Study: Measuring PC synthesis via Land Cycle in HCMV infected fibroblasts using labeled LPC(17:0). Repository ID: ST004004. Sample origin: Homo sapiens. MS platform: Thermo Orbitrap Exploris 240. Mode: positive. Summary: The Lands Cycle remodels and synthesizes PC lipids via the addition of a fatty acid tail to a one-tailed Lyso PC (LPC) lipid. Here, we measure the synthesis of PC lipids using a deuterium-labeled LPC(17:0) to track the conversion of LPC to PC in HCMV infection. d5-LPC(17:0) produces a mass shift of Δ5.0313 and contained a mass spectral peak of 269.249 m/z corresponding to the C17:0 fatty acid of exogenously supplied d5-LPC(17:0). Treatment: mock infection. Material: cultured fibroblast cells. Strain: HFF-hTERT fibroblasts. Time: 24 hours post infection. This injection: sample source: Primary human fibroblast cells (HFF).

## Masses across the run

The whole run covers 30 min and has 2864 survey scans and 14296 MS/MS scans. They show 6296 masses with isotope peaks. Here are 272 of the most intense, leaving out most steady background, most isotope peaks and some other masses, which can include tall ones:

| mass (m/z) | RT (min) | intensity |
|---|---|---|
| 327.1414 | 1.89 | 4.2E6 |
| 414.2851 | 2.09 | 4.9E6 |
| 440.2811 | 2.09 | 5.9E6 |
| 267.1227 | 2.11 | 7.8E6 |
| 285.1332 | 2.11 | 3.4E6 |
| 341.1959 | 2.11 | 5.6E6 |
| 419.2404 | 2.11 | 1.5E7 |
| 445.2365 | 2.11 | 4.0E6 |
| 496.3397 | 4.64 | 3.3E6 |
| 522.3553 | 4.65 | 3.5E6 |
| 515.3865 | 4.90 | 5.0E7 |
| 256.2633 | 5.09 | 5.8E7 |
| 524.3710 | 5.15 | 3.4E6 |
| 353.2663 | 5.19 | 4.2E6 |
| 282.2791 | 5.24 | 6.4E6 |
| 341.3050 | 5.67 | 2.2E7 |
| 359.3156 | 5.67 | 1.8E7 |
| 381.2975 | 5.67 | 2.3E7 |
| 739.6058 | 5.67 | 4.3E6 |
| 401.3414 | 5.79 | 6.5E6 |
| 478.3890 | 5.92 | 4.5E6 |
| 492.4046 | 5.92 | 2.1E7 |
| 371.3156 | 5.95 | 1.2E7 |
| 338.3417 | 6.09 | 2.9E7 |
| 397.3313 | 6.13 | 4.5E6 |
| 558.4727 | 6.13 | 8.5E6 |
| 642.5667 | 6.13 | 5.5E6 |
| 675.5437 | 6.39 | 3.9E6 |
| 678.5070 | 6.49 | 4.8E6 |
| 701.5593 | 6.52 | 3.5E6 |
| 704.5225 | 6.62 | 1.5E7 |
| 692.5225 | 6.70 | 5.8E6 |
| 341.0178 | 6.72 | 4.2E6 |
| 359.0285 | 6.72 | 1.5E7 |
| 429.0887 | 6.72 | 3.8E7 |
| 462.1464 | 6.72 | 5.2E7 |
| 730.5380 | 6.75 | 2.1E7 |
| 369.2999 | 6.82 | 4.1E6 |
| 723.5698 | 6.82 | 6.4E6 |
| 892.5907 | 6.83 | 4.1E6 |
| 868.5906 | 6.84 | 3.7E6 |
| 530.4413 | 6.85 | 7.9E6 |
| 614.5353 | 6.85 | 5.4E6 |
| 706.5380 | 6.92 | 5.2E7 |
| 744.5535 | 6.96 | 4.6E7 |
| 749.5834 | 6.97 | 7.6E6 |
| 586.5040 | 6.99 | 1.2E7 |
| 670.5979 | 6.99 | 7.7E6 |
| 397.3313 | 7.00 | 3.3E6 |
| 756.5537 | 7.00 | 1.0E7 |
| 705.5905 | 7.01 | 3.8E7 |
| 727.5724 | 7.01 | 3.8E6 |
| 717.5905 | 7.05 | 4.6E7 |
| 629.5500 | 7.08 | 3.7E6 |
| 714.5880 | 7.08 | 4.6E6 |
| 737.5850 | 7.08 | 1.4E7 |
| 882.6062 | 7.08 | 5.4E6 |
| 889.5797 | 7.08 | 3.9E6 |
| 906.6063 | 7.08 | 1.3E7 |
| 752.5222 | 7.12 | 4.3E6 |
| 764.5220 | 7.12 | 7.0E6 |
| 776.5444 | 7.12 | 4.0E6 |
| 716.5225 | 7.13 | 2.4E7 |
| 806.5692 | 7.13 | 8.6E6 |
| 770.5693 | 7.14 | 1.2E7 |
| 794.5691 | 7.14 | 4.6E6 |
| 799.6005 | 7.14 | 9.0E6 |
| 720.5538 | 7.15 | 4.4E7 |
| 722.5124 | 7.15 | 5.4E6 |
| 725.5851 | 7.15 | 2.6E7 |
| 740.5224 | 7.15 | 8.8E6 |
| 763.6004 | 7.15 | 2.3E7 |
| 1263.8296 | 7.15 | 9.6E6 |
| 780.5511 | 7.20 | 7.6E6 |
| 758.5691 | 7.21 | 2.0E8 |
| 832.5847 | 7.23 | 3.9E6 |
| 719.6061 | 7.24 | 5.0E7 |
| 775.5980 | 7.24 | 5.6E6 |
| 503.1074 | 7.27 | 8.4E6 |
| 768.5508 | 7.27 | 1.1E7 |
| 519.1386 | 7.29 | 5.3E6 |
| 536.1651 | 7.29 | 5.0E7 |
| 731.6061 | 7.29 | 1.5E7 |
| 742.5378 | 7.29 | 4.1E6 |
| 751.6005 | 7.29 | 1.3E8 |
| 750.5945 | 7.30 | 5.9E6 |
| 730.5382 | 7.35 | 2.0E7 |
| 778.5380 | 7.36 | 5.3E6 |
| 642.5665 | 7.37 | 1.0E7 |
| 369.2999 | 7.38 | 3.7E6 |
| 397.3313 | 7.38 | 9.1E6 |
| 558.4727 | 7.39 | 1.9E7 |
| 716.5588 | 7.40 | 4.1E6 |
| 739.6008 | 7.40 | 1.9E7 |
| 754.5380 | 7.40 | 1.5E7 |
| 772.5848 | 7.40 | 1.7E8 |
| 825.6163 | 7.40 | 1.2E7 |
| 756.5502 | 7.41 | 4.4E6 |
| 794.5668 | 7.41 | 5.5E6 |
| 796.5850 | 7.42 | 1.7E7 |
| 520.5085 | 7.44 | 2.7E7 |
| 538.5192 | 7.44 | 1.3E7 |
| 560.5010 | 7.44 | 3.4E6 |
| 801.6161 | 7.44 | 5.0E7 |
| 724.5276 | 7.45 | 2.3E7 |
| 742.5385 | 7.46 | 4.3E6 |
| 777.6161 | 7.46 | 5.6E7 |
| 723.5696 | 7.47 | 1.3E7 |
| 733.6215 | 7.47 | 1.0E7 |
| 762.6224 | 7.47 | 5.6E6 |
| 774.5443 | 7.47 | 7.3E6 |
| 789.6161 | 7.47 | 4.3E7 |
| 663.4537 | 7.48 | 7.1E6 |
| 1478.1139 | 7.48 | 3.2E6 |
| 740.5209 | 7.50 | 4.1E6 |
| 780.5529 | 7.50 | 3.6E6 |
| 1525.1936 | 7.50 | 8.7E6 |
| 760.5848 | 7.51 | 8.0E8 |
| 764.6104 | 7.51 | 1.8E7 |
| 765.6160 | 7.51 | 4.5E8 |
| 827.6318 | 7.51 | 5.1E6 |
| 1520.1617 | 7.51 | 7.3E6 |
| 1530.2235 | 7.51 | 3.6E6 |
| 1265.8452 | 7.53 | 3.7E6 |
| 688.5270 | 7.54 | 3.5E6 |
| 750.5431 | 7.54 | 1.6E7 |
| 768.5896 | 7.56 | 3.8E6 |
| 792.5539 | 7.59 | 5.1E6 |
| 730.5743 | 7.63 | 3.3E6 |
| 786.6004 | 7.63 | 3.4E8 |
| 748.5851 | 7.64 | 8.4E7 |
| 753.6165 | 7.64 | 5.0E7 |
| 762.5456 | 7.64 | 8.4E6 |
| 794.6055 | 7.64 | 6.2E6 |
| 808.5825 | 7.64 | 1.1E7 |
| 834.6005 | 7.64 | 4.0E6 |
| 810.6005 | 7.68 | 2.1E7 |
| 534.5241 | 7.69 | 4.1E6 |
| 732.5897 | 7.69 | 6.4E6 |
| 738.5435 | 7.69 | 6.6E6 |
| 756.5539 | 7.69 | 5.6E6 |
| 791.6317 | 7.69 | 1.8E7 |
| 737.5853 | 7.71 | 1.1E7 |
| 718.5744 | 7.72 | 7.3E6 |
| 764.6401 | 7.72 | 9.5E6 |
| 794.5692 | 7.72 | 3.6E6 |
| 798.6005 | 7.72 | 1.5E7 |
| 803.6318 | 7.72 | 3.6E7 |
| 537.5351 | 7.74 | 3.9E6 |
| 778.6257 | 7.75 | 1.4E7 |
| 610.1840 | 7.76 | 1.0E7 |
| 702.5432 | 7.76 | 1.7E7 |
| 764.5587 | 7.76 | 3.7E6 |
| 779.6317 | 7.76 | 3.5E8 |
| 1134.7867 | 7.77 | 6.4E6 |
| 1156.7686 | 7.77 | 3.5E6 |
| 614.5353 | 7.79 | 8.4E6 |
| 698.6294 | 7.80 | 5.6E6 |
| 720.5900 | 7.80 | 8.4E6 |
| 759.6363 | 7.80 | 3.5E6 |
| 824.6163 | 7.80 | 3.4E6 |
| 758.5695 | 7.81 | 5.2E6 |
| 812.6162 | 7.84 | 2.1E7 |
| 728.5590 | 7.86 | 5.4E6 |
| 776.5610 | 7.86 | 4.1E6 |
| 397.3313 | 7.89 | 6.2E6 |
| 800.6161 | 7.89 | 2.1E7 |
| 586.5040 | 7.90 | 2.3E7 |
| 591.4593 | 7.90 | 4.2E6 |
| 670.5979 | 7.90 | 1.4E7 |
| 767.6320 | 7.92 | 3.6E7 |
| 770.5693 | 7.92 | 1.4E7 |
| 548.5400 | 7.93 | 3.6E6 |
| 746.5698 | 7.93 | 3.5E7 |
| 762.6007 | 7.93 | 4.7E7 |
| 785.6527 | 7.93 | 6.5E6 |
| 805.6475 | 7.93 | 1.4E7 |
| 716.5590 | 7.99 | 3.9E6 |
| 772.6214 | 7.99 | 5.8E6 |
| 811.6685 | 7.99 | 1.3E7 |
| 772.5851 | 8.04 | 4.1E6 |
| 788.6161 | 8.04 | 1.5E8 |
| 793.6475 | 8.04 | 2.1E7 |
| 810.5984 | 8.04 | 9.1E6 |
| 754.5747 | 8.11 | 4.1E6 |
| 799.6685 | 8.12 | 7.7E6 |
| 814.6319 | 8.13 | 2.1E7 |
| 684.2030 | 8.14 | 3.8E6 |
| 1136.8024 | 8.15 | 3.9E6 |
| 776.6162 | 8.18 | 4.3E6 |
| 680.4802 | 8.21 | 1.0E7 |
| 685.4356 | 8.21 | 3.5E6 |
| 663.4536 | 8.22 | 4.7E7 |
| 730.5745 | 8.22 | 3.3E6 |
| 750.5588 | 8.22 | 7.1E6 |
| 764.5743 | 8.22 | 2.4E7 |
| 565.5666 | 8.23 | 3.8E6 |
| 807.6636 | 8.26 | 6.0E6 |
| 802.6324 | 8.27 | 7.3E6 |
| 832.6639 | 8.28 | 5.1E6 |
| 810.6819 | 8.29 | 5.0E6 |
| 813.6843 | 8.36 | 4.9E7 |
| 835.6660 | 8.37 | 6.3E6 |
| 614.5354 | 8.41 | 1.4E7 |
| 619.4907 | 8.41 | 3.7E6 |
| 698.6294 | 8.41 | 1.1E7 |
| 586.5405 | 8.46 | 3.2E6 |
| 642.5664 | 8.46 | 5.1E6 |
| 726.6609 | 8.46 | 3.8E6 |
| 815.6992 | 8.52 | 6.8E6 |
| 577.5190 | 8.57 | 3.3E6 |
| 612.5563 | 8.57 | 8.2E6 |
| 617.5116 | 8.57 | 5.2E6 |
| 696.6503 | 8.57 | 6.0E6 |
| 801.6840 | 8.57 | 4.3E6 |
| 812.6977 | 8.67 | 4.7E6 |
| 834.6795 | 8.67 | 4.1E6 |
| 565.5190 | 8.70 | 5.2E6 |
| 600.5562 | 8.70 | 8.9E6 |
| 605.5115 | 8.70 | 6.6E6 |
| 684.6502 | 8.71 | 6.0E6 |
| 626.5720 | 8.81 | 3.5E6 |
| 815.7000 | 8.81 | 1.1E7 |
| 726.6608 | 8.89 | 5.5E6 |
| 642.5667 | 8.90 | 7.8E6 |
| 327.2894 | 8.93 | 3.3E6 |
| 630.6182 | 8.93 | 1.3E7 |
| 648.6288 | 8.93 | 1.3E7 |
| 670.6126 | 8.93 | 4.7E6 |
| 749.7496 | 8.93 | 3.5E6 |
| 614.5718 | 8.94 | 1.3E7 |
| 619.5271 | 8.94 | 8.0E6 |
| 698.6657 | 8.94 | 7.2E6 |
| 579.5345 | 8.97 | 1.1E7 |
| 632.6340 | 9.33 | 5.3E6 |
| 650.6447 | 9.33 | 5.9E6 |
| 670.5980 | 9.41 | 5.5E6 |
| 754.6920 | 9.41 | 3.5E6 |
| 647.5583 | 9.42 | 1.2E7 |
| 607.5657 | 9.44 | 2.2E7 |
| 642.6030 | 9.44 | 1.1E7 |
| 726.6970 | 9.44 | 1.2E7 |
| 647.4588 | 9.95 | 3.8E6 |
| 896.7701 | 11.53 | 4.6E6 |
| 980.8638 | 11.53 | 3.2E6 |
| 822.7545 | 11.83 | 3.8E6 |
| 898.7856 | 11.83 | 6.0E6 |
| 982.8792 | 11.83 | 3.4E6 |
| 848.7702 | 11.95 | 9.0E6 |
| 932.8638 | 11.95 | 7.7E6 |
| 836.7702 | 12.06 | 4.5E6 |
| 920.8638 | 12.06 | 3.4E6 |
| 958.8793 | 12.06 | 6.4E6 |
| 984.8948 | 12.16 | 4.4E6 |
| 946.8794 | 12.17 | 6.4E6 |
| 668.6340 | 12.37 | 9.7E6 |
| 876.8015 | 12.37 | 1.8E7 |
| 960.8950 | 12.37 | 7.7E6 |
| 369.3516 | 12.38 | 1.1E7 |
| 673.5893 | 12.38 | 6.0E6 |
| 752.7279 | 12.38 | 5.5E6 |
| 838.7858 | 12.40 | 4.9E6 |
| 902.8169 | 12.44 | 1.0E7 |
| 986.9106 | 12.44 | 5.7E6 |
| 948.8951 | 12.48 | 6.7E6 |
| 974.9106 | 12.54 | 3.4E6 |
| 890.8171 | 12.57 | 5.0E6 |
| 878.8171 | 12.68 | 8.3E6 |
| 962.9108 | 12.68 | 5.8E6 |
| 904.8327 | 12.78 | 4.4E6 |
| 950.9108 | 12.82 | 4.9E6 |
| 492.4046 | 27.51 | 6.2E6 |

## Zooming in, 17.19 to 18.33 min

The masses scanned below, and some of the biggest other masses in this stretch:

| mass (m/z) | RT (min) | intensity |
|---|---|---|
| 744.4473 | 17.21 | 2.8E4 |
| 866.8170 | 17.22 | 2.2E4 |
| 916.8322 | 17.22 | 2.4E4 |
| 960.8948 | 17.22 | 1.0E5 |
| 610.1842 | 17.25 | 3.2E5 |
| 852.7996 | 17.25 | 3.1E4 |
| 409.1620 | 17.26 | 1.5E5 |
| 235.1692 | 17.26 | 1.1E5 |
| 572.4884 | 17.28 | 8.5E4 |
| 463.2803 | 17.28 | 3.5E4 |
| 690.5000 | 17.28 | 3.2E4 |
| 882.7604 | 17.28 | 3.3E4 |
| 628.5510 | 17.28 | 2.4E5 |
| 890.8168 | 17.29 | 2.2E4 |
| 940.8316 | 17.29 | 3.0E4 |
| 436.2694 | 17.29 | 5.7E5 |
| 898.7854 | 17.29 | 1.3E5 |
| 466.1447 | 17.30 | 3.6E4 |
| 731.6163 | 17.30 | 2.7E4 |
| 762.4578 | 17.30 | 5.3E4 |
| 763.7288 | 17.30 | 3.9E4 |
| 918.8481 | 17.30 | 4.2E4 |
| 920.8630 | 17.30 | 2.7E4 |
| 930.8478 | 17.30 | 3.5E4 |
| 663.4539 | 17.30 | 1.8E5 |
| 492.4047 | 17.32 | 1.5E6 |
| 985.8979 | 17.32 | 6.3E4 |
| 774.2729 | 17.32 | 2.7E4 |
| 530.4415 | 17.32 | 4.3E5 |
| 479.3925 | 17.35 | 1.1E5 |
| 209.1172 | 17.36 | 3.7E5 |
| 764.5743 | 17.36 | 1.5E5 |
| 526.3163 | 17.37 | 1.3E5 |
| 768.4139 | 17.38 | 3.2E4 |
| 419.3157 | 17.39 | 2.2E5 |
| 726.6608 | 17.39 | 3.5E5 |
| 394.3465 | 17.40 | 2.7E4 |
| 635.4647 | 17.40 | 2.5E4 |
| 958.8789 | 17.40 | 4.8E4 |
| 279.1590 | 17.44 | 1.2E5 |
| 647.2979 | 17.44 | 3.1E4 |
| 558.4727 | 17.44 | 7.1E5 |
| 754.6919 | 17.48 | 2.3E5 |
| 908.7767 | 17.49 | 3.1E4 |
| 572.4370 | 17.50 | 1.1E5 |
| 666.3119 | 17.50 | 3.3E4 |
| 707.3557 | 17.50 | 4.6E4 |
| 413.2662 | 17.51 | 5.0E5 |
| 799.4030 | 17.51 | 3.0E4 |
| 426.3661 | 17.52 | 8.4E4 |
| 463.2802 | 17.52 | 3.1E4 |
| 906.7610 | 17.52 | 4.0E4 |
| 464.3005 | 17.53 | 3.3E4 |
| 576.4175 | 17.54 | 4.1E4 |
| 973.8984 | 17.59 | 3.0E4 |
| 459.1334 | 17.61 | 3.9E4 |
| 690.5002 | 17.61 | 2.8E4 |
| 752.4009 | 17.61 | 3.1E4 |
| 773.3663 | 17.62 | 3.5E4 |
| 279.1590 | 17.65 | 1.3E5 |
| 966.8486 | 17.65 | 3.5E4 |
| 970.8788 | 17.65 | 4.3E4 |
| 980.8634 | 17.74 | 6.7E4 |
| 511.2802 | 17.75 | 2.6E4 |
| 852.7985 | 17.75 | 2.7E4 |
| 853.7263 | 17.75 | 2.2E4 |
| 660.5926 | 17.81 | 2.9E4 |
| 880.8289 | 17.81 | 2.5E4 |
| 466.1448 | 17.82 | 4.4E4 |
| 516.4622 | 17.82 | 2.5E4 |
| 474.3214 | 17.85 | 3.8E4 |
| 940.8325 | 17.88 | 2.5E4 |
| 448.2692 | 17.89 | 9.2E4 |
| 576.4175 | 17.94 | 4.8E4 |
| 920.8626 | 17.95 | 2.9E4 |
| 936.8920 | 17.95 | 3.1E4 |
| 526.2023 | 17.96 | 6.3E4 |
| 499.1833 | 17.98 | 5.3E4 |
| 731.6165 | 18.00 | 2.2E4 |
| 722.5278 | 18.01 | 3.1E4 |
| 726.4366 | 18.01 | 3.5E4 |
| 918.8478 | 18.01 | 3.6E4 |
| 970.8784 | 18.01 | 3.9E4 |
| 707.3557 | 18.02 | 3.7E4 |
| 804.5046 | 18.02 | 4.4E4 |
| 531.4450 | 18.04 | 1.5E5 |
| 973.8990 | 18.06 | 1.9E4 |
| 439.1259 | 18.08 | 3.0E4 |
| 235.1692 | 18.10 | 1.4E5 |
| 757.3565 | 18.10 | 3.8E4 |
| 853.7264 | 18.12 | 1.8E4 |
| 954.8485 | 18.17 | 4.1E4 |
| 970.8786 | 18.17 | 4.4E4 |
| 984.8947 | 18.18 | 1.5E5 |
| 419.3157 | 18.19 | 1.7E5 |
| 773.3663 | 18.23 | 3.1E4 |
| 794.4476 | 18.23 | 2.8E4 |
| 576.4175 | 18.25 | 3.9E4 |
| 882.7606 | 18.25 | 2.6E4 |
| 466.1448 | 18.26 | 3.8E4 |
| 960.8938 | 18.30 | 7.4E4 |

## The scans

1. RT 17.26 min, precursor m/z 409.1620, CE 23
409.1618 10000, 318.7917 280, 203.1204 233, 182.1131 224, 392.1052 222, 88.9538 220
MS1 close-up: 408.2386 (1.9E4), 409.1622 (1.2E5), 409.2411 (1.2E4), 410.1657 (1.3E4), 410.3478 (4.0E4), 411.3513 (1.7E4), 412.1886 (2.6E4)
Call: Ion formula probably C22H26NaO6+. Another ion of the same compound would help confirm this.

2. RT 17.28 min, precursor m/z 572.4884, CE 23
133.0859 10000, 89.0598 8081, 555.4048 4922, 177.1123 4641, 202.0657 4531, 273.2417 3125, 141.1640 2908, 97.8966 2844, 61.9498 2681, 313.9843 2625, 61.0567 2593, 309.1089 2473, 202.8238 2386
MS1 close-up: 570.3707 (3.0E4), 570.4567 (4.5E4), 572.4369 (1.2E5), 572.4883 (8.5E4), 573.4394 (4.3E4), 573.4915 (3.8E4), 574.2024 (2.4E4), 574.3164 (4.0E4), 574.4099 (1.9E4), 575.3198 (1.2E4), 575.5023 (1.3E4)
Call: Ion formula probably C33H66NO6+. (p = 0.76) The spectrum may be mixed.
Peak assignments: m/z 273.2417 C16H33O3+ | m/z 141.1640 C10H21+

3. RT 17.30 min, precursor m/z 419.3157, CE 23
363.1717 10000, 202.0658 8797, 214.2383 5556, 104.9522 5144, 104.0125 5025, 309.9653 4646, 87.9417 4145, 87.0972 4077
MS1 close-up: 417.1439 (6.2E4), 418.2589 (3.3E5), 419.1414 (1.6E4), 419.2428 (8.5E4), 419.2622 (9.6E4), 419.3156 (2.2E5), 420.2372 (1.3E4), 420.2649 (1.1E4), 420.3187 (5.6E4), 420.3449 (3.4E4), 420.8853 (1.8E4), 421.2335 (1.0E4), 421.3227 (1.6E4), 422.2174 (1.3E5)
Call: Ion formula probably C26H43O4+. A better scan would help confirm this. Much of the strong signal is not assigned to this ion.

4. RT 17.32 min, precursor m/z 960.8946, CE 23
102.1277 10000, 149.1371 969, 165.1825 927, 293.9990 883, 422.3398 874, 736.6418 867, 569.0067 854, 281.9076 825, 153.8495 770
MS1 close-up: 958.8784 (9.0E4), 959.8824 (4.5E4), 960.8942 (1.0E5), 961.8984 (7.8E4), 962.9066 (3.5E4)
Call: Ion formula probably C61H118NO6+. (p = 0.74)

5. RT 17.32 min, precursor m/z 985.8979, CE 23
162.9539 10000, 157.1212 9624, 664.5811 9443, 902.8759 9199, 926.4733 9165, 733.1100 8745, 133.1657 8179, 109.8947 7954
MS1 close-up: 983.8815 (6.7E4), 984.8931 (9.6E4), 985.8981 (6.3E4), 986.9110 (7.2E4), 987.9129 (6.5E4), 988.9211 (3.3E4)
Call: Ion formula probably C63H118NO6+. What was isolated is the M+1 isotope of that ion.

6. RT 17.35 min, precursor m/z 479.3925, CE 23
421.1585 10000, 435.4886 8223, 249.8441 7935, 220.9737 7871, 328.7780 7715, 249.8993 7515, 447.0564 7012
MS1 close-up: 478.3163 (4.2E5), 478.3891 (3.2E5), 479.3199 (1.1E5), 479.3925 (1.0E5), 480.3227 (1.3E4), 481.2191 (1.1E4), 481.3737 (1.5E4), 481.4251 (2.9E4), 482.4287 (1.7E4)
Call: Ion formula probably C29H52NO4+. What was isolated is the M+1 isotope of that ion. The spectrum may be mixed.

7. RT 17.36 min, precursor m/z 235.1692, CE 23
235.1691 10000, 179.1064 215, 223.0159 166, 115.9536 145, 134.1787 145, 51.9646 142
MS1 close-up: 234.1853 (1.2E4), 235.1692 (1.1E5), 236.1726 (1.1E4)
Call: Ion formula probably C15H23O2+.

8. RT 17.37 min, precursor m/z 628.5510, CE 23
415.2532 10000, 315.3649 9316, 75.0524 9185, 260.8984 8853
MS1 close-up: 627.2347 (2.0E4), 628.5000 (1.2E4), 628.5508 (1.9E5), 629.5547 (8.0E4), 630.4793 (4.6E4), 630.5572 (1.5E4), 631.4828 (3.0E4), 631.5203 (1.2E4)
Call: Ion formula probably C37H74NO6+. A better scan would help confirm this. Much of the strong signal is not assigned to this ion.

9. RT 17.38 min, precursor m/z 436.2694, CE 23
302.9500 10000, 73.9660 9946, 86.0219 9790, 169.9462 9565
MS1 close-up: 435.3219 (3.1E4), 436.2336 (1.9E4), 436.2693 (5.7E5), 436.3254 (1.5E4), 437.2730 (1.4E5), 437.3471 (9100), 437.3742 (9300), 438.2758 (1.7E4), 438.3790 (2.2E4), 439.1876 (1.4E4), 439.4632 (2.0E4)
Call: Ion formula probably C24H38NO6+. Much of the strong signal is not assigned to this ion.

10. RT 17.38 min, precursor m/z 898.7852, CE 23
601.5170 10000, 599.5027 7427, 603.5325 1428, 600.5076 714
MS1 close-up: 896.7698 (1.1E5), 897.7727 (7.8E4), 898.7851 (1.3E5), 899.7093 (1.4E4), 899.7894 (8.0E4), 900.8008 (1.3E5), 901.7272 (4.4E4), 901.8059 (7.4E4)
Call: Composition C57H104NO6+; not identified further.

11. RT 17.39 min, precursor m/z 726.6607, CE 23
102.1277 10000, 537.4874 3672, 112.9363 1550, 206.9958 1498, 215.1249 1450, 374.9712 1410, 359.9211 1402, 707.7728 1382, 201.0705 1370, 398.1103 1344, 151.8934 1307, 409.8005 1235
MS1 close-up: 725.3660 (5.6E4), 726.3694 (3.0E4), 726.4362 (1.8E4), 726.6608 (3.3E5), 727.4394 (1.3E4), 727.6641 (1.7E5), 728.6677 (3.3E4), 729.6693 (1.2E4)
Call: Ion formula probably C44H88NO6+.

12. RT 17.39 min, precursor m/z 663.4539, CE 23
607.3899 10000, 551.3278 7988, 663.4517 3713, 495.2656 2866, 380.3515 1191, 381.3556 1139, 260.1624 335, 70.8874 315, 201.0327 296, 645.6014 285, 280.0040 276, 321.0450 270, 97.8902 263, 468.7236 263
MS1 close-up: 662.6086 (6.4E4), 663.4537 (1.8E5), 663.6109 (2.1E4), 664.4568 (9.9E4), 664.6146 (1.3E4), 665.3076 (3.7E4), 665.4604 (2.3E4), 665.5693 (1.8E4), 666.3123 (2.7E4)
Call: Likely Tris(2,4-di-tert-butylphenyl)phosphate, CC(C)(C)c1ccc(OP(=O)(Oc2ccc(C(C)(C)C)cc2C(C)(C)C)Oc2ccc(C(C)(C)C)cc2C(C)(C)C)c(C(C)(C)C)c1 (C42H63O4P, [M+H]+). (p = 0.77). Likely class: Organic phosphoric acids and derivatives.
Peak assignments: m/z 663.4517 precursor | m/z 607.3899 C38H56O4P+ loss of C4H8 | m/z 551.3278 C34H48O4P+ loss of C8H16 | m/z 495.2656 C30H40O4P+ loss of C12H24
Possible structures for C42H63O4P [M+H]+ (probability): Tris(2,4-di-tert-butylphenyl)phosphate, CC(C)(C)c1ccc(OP(=O)(Oc2ccc(C(C)(C)C)cc2C(C)(C)C)Oc2ccc(C(C)(C)C)cc2C(C)(C)C)c(C(C)(C)C)c1 (77%) | other (23%)

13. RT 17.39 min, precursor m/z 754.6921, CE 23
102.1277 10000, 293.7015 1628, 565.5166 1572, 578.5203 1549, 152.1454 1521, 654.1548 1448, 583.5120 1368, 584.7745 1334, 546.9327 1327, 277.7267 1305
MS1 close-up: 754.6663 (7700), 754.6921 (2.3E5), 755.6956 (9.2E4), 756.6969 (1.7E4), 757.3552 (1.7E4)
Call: Ion formula probably C46H92NO6+.

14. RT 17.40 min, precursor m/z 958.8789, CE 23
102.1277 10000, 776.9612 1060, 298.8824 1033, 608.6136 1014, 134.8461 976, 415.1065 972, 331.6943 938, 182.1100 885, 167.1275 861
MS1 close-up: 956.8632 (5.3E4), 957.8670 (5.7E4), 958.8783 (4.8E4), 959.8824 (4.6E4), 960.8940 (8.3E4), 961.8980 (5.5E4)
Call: Ion formula probably C61H116NO6+. (p = 0.74).
Peak assignments: m/z 608.6136 C43H78N+

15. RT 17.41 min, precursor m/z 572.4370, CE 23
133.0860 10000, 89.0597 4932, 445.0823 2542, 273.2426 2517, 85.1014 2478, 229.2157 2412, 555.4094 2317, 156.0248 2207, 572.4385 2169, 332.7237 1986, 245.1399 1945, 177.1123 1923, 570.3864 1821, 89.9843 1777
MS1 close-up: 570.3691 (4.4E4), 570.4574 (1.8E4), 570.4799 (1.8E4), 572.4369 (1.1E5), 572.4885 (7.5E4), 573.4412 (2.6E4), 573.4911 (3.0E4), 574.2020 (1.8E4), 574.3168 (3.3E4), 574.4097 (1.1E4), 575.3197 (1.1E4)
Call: [M+NH4]+ of C28H58O10; a weak lead is CCCCCCCCCCOCCOCCOCCOCCOCCOCCOCCOCCOCCO or something close to it. (p = 0.51). Likely class: Organooxygen compounds.
Peak assignments: m/z 572.4385 precursor | m/z 555.4094 C28H59O10+ loss of NH3 | m/z 273.2426 C16H33O3+ | m/z 229.2157 C14H29O2+ | m/z 177.1123 C8H17O4+ | m/z 133.0860 C6H13O3+ | m/z 89.0597 C4H9O2+ | m/z 85.1014 C6H13+

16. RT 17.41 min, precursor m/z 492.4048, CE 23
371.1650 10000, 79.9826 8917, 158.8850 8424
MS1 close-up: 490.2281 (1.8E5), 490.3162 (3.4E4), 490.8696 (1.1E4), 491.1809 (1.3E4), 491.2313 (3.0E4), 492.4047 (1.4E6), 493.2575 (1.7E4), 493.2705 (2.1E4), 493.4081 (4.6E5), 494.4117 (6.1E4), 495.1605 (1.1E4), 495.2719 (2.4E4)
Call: Ion formula probably C30H54NO4+. A better scan would help confirm this. Much of the strong signal is not assigned to this ion.

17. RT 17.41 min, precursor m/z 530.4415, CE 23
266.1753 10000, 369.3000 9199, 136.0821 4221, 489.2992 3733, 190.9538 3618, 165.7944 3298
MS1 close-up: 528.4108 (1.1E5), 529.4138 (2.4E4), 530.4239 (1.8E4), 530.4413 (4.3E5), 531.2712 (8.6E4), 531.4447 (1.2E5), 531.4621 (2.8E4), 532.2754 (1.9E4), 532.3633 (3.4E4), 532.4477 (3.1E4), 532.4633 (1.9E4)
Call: Ion formula probably C30H60NO6+. (p = 0.51).
Peak assignments: m/z 369.3000 C22H41O4+ loss of C8H19NO2 | m/z 266.1753 C15H24NO3+

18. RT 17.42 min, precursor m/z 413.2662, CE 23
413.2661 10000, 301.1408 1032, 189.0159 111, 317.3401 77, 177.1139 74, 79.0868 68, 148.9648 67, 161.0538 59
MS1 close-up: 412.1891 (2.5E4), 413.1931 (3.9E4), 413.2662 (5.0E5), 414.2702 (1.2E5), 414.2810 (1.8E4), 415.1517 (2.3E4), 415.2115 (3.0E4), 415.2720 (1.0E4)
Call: [M+Na]+ of C24H38O4; a weak lead is Dioctyl Phthalate, CCCCCCCCOC(=O)c1ccccc1C(=O)OCCCCCCCC or something close to it. (p = 0.61).
Peak assignments: m/z 413.2661 precursor | m/z 301.1408 C16H22NaO4+ loss of C8H16 | m/z 189.0159 C8H6NaO4+

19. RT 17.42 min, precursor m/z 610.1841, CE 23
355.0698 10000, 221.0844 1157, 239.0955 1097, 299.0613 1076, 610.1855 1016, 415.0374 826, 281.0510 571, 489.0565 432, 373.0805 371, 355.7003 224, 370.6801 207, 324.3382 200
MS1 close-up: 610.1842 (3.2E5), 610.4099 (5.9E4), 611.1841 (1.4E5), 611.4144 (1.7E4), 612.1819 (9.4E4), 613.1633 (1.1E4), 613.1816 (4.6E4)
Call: Likely siloxane background ion. (p = 0.95)

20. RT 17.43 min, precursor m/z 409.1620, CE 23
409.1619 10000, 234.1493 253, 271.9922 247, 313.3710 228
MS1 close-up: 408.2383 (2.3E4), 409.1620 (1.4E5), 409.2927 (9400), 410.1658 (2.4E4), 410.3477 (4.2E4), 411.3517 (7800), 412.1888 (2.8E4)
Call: Ion formula probably C22H26NaO6+. Another ion of the same compound would help confirm this.

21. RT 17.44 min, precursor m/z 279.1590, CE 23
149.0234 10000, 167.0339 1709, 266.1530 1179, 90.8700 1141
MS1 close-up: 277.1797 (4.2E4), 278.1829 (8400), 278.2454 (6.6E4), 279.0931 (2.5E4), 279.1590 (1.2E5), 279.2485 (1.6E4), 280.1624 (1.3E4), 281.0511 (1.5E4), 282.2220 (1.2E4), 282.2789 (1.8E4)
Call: [M+H]+ of C16H22O4; a weak lead is Dibutyl phthalate, CCCCOC(=O)c1ccccc1C(=O)OCCCC or something close to it. (p = 0.52). Likely class: Benzene and substituted derivatives.
Peak assignments: m/z 167.0339 C8H7O4+ loss of C8H16 | m/z 149.0234 C8H5O3+ loss of C8H18O

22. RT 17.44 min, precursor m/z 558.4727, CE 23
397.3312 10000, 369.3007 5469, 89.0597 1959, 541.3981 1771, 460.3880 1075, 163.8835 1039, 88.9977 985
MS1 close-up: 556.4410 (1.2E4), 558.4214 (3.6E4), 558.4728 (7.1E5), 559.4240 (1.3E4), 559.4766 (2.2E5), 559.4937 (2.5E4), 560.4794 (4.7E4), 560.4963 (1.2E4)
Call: Ion formula probably C32H64NO6+.
Peak assignments: m/z 397.3312 C24H45O4+ loss of C8H19NO2 | m/z 369.3007 C22H41O4+ loss of C10H23NO2

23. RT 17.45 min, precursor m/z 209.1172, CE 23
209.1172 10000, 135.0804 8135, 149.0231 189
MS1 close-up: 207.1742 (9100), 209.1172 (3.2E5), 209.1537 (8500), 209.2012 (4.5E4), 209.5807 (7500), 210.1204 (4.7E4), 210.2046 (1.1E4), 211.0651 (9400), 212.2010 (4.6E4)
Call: C12H17O3+; most likely C12H16O3 as [M+H]+. No structure assigned. (p = 0.84).
Peak assignments: m/z 209.1172 precursor | m/z 135.0804 C9H11O+ loss of C3H6O2

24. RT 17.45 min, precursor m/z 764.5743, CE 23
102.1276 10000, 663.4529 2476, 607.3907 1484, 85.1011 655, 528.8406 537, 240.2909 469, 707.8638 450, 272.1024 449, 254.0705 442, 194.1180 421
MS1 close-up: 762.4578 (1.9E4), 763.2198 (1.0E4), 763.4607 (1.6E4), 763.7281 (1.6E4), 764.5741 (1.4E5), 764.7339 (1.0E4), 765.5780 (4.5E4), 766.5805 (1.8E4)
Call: Formula: undetermined. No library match.

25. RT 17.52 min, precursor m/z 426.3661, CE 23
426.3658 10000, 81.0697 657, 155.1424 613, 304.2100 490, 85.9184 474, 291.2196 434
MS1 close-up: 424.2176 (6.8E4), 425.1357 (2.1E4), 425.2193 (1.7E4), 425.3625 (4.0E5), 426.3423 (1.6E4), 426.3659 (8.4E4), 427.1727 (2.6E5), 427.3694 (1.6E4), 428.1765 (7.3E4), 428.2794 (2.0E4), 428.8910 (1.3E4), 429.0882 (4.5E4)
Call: Ion formula probably C26H49O4+. What was isolated is the M+1 isotope of that ion.

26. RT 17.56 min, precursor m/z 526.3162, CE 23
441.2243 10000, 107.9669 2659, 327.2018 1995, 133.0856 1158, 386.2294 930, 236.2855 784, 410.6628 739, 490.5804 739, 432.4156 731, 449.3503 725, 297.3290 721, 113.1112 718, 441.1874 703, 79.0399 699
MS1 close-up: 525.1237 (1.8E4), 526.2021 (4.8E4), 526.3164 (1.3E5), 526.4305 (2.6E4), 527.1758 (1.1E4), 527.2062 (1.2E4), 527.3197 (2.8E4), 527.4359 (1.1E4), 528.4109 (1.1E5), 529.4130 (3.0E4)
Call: Formula: undetermined. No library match.

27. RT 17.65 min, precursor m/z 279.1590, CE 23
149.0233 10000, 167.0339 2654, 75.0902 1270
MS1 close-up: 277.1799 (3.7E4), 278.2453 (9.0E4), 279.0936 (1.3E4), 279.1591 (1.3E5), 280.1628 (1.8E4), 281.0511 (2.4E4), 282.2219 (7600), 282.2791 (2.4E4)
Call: C16H23O4+; most likely C16H22O4 as [M+H]+. No structure assigned. (p = 0.71).
Peak assignments: m/z 167.0339 C8H7O4+ loss of C8H16 | m/z 149.0233 C8H5O3+ loss of C8H18O

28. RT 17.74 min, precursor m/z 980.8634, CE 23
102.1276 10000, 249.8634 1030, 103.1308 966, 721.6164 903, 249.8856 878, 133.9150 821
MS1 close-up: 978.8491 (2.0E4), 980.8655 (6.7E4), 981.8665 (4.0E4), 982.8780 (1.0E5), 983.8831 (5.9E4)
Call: Ion formula probably C63H114NO6+. (p = 0.81)

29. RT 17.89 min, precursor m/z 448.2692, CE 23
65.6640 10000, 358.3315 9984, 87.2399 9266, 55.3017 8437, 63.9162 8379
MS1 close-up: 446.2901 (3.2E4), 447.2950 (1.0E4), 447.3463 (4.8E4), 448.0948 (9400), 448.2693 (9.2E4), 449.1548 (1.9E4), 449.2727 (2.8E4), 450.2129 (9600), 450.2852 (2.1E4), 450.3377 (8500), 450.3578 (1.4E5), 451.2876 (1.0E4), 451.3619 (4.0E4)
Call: Ion formula probably C25H38NO6+. Another ion of the same compound would help confirm this. Much of the strong signal is not assigned to this ion.

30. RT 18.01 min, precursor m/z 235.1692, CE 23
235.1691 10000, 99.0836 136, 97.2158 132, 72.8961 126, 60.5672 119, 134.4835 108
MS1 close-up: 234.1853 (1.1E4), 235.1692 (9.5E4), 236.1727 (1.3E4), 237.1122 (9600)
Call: Ion formula probably C15H23O2+. A better scan would help confirm this.

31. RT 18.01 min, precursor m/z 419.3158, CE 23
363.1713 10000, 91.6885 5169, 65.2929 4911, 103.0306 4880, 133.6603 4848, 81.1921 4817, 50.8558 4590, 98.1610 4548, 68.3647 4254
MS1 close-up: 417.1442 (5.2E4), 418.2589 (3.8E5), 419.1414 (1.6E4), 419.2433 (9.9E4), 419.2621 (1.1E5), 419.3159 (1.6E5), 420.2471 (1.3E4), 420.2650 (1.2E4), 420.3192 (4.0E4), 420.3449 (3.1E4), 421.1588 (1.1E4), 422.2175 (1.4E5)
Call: Ion formula probably C26H43O4+. A better scan would help confirm this. Much of the strong signal is not assigned to this ion. The spectrum may be mixed.

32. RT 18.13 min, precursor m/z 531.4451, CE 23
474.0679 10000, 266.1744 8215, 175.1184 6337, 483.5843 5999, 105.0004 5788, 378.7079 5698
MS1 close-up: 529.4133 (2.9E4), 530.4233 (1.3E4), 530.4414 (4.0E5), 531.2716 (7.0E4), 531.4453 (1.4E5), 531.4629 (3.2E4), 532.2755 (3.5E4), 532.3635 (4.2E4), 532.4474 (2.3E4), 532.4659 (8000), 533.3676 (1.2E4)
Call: Composition C30H60NO6+; not identified further. What was isolated is the M+1 isotope of that ion.

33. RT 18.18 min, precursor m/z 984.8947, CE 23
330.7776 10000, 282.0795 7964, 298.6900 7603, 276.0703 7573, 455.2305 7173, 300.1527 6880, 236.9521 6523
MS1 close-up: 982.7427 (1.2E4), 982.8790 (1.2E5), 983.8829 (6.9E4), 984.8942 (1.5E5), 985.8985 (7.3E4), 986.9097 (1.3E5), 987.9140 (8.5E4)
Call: Ion formula probably C63H118NO6+. A better scan would help confirm this. Much of the strong signal is not assigned to this ion.

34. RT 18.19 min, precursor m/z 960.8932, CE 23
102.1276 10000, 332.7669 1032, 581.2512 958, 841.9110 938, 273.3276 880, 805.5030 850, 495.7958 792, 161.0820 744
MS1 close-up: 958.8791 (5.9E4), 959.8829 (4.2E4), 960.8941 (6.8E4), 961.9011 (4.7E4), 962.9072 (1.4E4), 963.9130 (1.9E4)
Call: Ion formula probably C61H118NO6+. A better scan would help confirm this. (p = 0.81).
Peak assignments: m/z 841.9110 C59H117O+ loss of C2HNO5

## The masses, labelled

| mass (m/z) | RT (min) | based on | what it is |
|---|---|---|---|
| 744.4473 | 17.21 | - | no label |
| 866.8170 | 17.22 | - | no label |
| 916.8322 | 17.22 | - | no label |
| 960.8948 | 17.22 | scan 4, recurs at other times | tentatively C61H118NO6+ (perhaps background, or a peak's tail) |
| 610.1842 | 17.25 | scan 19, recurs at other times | probably a siloxane background ion (perhaps background, or a peak's tail) |
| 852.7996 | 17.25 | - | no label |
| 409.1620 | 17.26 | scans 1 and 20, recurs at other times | tentatively C22H26NaO6+ (perhaps background, or a peak's tail) |
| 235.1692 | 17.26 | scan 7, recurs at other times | tentatively C15H23O2+ (perhaps background, or a peak's tail) |
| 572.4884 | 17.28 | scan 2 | tentatively C33H66NO6+ (the spectrum may be mixed) |
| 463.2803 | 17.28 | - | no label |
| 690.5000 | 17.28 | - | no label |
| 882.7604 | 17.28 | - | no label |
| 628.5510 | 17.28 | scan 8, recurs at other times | tentatively C37H74NO6+ (the spectrum may be mixed) (perhaps background, or a peak's tail) |
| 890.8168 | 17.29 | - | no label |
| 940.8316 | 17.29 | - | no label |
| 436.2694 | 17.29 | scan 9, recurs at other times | tentatively C24H38NO6+ (the spectrum may be mixed) (perhaps background, or a peak's tail) |
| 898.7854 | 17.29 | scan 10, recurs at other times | probably C57H104NO6+ (perhaps background, or a peak's tail) |
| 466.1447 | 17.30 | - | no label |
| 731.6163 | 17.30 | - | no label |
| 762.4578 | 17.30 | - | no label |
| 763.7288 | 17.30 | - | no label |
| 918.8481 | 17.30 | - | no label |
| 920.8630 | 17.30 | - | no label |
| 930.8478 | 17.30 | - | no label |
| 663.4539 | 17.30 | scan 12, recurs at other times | likely Tris(2,4-di-tert-butylphenyl)phosphate, C42H63O4P [M+H]+, usually a lab contaminant (perhaps background, or a peak's tail) |
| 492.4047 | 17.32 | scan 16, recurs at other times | tentatively C30H54NO4+ (the spectrum may be mixed) (perhaps background, or a peak's tail) |
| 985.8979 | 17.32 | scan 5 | perhaps an isotope peak of C63H118NO6+ |
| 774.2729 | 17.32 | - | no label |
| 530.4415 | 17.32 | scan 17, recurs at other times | tentatively C30H60NO6+ (perhaps background, or a peak's tail) |
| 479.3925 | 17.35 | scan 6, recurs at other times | perhaps an isotope peak of C29H52NO4+ (perhaps background, or a peak's tail) |
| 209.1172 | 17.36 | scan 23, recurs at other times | probably C12H16O3 [M+H]+ (perhaps background, or a peak's tail) |
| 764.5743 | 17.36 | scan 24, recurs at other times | no label (perhaps background, or a peak's tail) |
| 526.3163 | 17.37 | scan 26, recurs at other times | no label (perhaps background, or a peak's tail) |
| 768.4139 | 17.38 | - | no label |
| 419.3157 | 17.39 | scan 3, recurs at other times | tentatively C26H43O4+ (the spectrum may be mixed) (perhaps background, or a peak's tail) |
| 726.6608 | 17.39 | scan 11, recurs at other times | tentatively C44H88NO6+ (perhaps background, or a peak's tail) |
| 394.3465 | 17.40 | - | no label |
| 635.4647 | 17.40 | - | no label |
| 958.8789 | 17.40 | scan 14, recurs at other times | tentatively C61H116NO6+ (perhaps background, or a peak's tail) |
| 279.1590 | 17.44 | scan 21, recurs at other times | tentatively Dibutyl phthalate or an isomer, C16H22O4 [M+H]+, usually a lab contaminant (perhaps background, or a peak's tail) |
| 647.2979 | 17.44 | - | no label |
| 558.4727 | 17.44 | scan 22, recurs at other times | tentatively C32H64NO6+ (perhaps background, or a peak's tail) |
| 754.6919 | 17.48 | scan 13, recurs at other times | tentatively C46H92NO6+ (perhaps background, or a peak's tail) |
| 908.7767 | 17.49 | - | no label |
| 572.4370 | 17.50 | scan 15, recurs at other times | tentatively CCCCCCCCCCOCCOCCOCCOCCOCCOCCOCCOCCOCCO or an isomer, C28H58O10 [M+NH4]+, usually a lab contaminant (perhaps background, or a peak's tail) |
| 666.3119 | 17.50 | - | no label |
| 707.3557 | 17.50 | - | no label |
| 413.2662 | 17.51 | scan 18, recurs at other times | tentatively Dioctyl Phthalate or an isomer, C24H38O4 [M+Na]+, usually a lab contaminant (perhaps background, or a peak's tail) |
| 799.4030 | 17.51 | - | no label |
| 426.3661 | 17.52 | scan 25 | perhaps an isotope peak of C26H49O4+ |
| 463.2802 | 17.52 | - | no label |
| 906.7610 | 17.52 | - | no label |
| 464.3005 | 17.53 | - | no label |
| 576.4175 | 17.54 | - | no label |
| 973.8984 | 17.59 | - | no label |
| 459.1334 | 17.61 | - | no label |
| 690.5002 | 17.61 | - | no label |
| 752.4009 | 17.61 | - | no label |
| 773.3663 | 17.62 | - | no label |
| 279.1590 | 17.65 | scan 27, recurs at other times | probably C16H22O4 [M+H]+ (perhaps background, or a peak's tail) |
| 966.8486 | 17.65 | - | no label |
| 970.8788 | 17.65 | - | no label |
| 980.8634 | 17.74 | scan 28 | tentatively C63H114NO6+ |
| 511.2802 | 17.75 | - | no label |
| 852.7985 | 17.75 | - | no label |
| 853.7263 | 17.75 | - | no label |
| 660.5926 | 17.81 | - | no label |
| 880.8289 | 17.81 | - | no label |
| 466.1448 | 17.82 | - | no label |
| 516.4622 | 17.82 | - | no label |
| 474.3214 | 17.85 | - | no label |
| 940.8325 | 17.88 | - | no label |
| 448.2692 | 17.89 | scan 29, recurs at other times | tentatively C25H38NO6+ (the spectrum may be mixed) (perhaps background, or a peak's tail) |
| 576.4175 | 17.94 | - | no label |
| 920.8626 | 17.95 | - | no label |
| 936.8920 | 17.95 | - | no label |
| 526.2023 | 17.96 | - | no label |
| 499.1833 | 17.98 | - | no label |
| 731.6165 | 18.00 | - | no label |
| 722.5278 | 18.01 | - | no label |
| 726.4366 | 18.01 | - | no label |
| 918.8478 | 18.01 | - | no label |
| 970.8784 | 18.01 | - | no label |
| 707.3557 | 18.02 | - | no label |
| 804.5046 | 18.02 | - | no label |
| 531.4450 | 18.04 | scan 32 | perhaps an isotope peak of C30H60NO6+ |
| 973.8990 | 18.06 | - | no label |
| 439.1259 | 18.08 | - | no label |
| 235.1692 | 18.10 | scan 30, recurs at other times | tentatively C15H23O2+ (perhaps background, or a peak's tail) |
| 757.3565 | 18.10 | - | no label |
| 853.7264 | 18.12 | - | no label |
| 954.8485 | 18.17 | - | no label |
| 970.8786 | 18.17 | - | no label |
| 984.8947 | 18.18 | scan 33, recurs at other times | tentatively C63H118NO6+ (the spectrum may be mixed) (perhaps background, or a peak's tail) |
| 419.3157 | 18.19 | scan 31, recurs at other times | tentatively C26H43O4+ (the spectrum may be mixed) (perhaps background, or a peak's tail) |
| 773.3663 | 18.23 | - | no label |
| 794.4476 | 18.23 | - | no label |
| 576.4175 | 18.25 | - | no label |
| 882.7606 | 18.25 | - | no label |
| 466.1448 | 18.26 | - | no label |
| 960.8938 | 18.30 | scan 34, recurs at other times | tentatively C61H118NO6+ (perhaps background, or a peak's tail) |